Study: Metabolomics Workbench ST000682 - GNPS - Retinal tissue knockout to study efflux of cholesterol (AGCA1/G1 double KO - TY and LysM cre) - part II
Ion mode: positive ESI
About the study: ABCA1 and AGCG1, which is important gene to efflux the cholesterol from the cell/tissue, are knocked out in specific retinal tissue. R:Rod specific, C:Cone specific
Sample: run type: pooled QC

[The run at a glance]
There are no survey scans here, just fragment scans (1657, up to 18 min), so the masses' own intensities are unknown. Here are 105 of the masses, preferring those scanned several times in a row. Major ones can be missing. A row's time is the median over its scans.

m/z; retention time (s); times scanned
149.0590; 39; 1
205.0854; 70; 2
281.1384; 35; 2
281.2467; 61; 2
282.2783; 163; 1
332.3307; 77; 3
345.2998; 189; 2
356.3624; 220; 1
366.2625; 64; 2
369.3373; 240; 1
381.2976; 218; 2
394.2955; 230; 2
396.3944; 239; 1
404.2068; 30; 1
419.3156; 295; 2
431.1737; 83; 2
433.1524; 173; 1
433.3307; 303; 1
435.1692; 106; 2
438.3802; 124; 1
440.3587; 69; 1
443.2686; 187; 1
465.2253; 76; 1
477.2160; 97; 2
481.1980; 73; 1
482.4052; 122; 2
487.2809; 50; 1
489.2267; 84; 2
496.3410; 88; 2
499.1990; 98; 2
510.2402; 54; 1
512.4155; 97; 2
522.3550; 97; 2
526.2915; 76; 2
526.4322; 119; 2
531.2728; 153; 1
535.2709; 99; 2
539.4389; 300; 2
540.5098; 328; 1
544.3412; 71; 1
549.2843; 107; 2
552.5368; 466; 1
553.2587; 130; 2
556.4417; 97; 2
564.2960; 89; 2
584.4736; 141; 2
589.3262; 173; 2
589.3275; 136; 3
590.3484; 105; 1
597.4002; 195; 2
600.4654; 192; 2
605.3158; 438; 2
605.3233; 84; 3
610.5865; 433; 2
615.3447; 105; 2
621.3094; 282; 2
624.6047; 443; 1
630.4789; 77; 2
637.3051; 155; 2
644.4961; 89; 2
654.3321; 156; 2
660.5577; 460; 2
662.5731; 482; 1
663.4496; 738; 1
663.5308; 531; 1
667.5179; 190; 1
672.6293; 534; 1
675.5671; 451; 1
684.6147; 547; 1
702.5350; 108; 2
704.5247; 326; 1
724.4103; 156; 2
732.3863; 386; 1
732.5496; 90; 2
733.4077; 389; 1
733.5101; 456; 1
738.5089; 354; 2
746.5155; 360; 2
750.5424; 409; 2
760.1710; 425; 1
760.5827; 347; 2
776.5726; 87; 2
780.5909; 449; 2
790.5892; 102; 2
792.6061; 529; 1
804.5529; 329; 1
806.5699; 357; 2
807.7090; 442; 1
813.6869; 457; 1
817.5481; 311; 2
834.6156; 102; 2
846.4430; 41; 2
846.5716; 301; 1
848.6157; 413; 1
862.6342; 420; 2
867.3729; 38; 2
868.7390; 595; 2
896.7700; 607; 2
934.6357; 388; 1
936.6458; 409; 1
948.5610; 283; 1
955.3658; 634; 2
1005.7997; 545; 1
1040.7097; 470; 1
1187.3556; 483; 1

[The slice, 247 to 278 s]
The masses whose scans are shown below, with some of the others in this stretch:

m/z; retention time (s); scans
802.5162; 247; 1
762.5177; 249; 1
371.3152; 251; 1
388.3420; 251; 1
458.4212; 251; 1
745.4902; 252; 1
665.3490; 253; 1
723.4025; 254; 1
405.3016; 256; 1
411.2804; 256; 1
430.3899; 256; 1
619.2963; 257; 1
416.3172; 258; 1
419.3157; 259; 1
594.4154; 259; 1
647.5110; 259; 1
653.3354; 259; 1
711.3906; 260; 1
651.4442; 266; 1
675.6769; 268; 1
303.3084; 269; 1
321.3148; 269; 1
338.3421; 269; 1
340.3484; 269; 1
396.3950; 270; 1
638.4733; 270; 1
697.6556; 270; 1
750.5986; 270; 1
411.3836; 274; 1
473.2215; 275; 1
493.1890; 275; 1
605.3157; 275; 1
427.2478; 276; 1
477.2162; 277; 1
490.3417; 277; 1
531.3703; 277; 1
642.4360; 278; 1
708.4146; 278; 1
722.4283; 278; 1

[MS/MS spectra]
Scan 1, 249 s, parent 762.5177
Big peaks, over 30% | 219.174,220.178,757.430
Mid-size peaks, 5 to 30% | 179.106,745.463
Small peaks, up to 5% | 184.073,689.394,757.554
Ion formula probably C44H68N5O6+. Another ion of the same compound would help confirm this. Confidence 0.78.

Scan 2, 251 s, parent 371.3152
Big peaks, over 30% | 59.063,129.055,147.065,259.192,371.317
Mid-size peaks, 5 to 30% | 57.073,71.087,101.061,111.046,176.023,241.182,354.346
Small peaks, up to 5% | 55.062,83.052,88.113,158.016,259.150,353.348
Fragments: 259.192 C14H27O4+, 241.182 C14H25O3+, 147.065 C6H11O4+, 129.055 C6H9O3+, 101.061 C5H9O2+. Tentatively Di(2-ethylhexyl) adipate, CCCCC(CC)COC(=O)CCCCC(=O)OCC(CC)CCCC (C22H42O4, [M+H]+). Confidence 0.57.
Candidates for C22H42O4 [M+H]+, with the chance of each:
  0.57 Di(2-ethylhexyl) adipate, CCCCC(CC)COC(=O)CCCCC(=O)OCC(CC)CCCC
  0.12 Dioctyl adipate, CCCCCCCCOC(=O)CCCCC(=O)OCCCCCCCC
  0.04 bis(6-methylheptyl) hexanedioate, CC(C)CCCCCOC(=O)CCCCC(=O)OCCCCCC(C)C
  0.27 something else

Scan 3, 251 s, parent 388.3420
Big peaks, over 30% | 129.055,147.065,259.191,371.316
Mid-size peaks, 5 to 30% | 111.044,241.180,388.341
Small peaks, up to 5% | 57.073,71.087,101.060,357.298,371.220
Comes out with scan 2, and the two masses fit one molecule, C22H42O4, as [M+H]+ there and [M+NH4]+ here. So this ion is probably C22H46NO4+.

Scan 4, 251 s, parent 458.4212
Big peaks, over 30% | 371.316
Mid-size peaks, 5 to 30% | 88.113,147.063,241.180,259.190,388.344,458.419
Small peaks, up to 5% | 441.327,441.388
Assigned ions: 371.316 C22H43O4+, 259.190 C14H27O4+, 241.180 C14H25O3+. C27H56NO4+; most likely C27H52O4 as [M+NH4]+. No structure assigned. Confidence 0.72. Likely class: Fatty Acyls.
Candidates for C27H52O4 [M+NH4]+, with the chance of each:
  0.06 1-O-hexadecyl 6-O-pentan-2-yl hexanedioate, CCCCCCCCCCCCCCCCOC(=O)CCCCC(=O)OC(C)CCC
  0.04 1-O-hexadecyl 6-O-pentan-3-yl hexanedioate, CCCCCCCCCCCCCCCCOC(=O)CCCCC(=O)OC(CC)CC
  0.90 something else

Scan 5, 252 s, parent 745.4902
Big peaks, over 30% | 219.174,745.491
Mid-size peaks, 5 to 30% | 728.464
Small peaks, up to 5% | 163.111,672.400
Neutral losses: NH3 to 728.464. Peaks explained: 728.464 C44H62N3O6+, 219.174 C15H23O+, 163.111 C11H15O+. Tentatively CC(C)(C)c1cc(Cn2c(=O)n(Cc3cc(C(C)(C)C)c(O)c(C(C)(C)C)c3)c(=O)n(Cc3cc(C(C)(C)C)c(O)c(C(C)(C)C)c3)c2=O)ccc1O (C44H61N3O6, [M+NH4]+). Confidence 0.67. Likely class: Benzene and substituted derivatives.
Candidates for C44H61N3O6 [M+NH4]+, with the chance of each:
  0.67 CC(C)(C)c1cc(Cn2c(=O)n(Cc3cc(C(C)(C)C)c(O)c(C(C)(C)C)c3)c(=O)n(Cc3cc(C(C)(C)C)c(O)c(C(C)(C)C)c3)c2=O)ccc1O
  0.33 something else

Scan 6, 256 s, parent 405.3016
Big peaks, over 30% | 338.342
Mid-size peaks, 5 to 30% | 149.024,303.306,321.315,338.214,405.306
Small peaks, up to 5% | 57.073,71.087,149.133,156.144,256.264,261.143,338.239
Ion formula probably C25H41O4+. A better scan would help confirm this. Some main peaks are unassigned, so the spectrum may be mixed.

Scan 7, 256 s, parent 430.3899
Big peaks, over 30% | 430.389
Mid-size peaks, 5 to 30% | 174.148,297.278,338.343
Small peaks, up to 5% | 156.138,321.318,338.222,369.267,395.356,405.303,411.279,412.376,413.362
The ion is C25H52NO4+. Confidence 1.00.

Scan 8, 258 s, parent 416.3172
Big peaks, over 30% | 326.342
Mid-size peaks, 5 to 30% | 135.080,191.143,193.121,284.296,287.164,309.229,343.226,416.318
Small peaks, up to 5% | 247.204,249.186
Assigned product ions: 343.226 C22H31O3+, 287.164 C18H23O3+, 284.296 C18H38NO+, 191.143 C13H19O+, 135.080 C9H11O+. Ion formula probably C26H42NO3+. Some main peaks are unassigned, so the spectrum may be mixed.

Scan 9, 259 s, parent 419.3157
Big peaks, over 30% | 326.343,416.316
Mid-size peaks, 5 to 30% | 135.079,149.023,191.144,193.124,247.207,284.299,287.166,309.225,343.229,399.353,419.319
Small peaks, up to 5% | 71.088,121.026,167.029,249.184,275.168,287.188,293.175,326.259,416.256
Ion formula probably C26H43O4+. Some main peaks are unassigned, so the spectrum may be mixed.

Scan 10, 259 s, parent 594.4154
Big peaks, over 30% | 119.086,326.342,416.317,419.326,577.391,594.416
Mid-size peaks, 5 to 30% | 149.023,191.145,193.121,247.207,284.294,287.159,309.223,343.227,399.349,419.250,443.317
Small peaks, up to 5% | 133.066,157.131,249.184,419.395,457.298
Neutral losses: NH3 to 577.391. Fragments with one fitting formula: 119.086 C9H11+.

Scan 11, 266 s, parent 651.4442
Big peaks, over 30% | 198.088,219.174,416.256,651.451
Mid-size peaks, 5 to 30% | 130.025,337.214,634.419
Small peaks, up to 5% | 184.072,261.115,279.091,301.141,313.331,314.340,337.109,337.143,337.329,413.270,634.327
Neutral losses: NH3 to 634.419. Tentative formulas, best first: C36H60N4NaO5+ 0.14.

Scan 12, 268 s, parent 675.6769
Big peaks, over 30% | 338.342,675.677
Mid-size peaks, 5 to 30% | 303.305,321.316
The ion is C44H87N2O2+. Confidence 0.98. Likely class: Fatty Acyls.

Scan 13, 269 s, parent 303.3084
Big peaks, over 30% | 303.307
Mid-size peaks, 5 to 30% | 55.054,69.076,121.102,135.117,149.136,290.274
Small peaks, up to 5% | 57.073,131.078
Fragments with one fitting formula: 55.054 C4H7+.

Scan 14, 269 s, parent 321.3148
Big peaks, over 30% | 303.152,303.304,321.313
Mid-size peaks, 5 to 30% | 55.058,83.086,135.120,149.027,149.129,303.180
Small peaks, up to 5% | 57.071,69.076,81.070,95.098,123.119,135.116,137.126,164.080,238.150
Neutral losses: H2O to 303.304. Fragments with one fitting formula: 83.086 C6H11+, 81.070 C6H9+, 57.071 C4H9+.

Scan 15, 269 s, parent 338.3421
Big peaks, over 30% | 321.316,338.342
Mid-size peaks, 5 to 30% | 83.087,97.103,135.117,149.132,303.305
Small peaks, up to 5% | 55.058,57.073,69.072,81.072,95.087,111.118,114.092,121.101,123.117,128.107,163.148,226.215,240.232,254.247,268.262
Peaks explained: 321.316 C22H41O+, 303.305 C22H39+, 135.117 C10H15+. The ion is C22H44NO+. Confidence 1.00. Likely class: Fatty Acyls.

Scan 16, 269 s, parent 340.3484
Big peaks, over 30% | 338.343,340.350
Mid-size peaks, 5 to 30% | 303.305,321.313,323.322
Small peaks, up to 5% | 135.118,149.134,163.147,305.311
The ion is C22H44NO+. Confidence 0.95. Likely class: Fatty Acyls. The selected precursor is its M+2 isotope peak.

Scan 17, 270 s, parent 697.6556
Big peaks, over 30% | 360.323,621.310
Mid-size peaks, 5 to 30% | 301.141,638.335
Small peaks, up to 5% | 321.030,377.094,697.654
Ion formula probably C44H86N2NaO2+. A better scan would help confirm this. Some main peaks are unassigned, so the spectrum may be mixed.

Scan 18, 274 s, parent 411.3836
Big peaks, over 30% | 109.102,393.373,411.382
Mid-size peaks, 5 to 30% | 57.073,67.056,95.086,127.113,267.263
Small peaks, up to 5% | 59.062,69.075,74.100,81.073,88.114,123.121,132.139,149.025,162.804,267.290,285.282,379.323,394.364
Neutral losses: H2O to 393.373. The ion is C26H51O3+. Confidence 0.96. Likely class: Fatty Acyls. A better scan would help confirm this.

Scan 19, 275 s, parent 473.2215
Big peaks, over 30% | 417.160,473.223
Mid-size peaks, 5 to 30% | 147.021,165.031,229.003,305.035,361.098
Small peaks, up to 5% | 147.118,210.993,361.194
Neutral losses: C4H8 to 417.160. Tentative formulas, best first: C23H39O6P2+ 0.28.

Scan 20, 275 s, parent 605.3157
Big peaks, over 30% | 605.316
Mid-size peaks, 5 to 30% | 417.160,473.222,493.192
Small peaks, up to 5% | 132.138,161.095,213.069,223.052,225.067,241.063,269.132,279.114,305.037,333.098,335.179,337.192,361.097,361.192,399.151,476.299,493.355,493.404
C33H51O6P2+; most likely C33H50O6P2 as [M+H]+. No structure assigned. Confidence 0.72.

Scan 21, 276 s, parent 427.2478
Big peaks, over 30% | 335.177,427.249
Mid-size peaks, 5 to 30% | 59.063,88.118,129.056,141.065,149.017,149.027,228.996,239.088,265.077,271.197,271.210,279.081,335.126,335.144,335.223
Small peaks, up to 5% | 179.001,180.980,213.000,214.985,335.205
Fragments with one fitting formula: 141.065 C6H9N2O2+, 129.056 C6H9O3+.

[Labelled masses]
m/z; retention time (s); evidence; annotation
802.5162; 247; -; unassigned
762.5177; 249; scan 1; tentatively C44H68N5O6+
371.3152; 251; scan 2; tentatively Di(2-ethylhexyl) adipate, C22H42O4 [M+H]+, usually a lab contaminant
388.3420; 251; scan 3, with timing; probably [M+NH4]+ of the molecule that gives 371.3152 (tentatively Di(2-ethylhexyl) adipate), usually a lab contaminant
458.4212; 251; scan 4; probably C27H52O4 [M+NH4]+
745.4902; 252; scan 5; tentatively CC(C)(C)c1cc(Cn2c(=O)n(Cc3cc(C(C)(C)C)c(O)c(C(C)(C)C)c3)c(=O)n(Cc3cc(C(C)(C)C)c(O)c(C(C)(C)C)c3)c2=O)ccc1O, C44H61N3O6 [M+NH4]+, usually a lab contaminant
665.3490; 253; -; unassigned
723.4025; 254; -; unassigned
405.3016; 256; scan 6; tentatively C25H41O4+ (the spectrum may be mixed)
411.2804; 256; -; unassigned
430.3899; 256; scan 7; C25H52NO4+
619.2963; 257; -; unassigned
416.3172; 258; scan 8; tentatively C26H42NO3+ (the spectrum may be mixed)
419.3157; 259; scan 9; tentatively C26H43O4+ (the spectrum may be mixed)
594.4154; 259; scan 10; unassigned
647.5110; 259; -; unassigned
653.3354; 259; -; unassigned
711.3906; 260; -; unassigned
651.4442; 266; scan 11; unassigned
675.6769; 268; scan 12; C44H87N2O2+
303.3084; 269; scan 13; unassigned
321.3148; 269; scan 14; unassigned
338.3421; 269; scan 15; C22H44NO+
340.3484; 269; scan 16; perhaps an isotope peak of C22H44NO+
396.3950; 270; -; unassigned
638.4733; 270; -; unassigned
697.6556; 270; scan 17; tentatively C44H86N2NaO2+ (the spectrum may be mixed)
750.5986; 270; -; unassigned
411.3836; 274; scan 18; probably C26H51O3+
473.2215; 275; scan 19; unassigned
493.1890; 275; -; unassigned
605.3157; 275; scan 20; probably C33H50O6P2 [M+H]+
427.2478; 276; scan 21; unassigned
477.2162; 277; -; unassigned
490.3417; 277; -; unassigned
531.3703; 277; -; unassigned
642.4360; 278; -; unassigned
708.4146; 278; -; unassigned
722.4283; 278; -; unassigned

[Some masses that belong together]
- At 251 s, 2 masses probably come from one molecule, tentatively Di(2-ethylhexyl) adipate (C22H42O4), usually a lab contaminant: 371.3152 [M+H]+ and 388.3420 [M+NH4]+.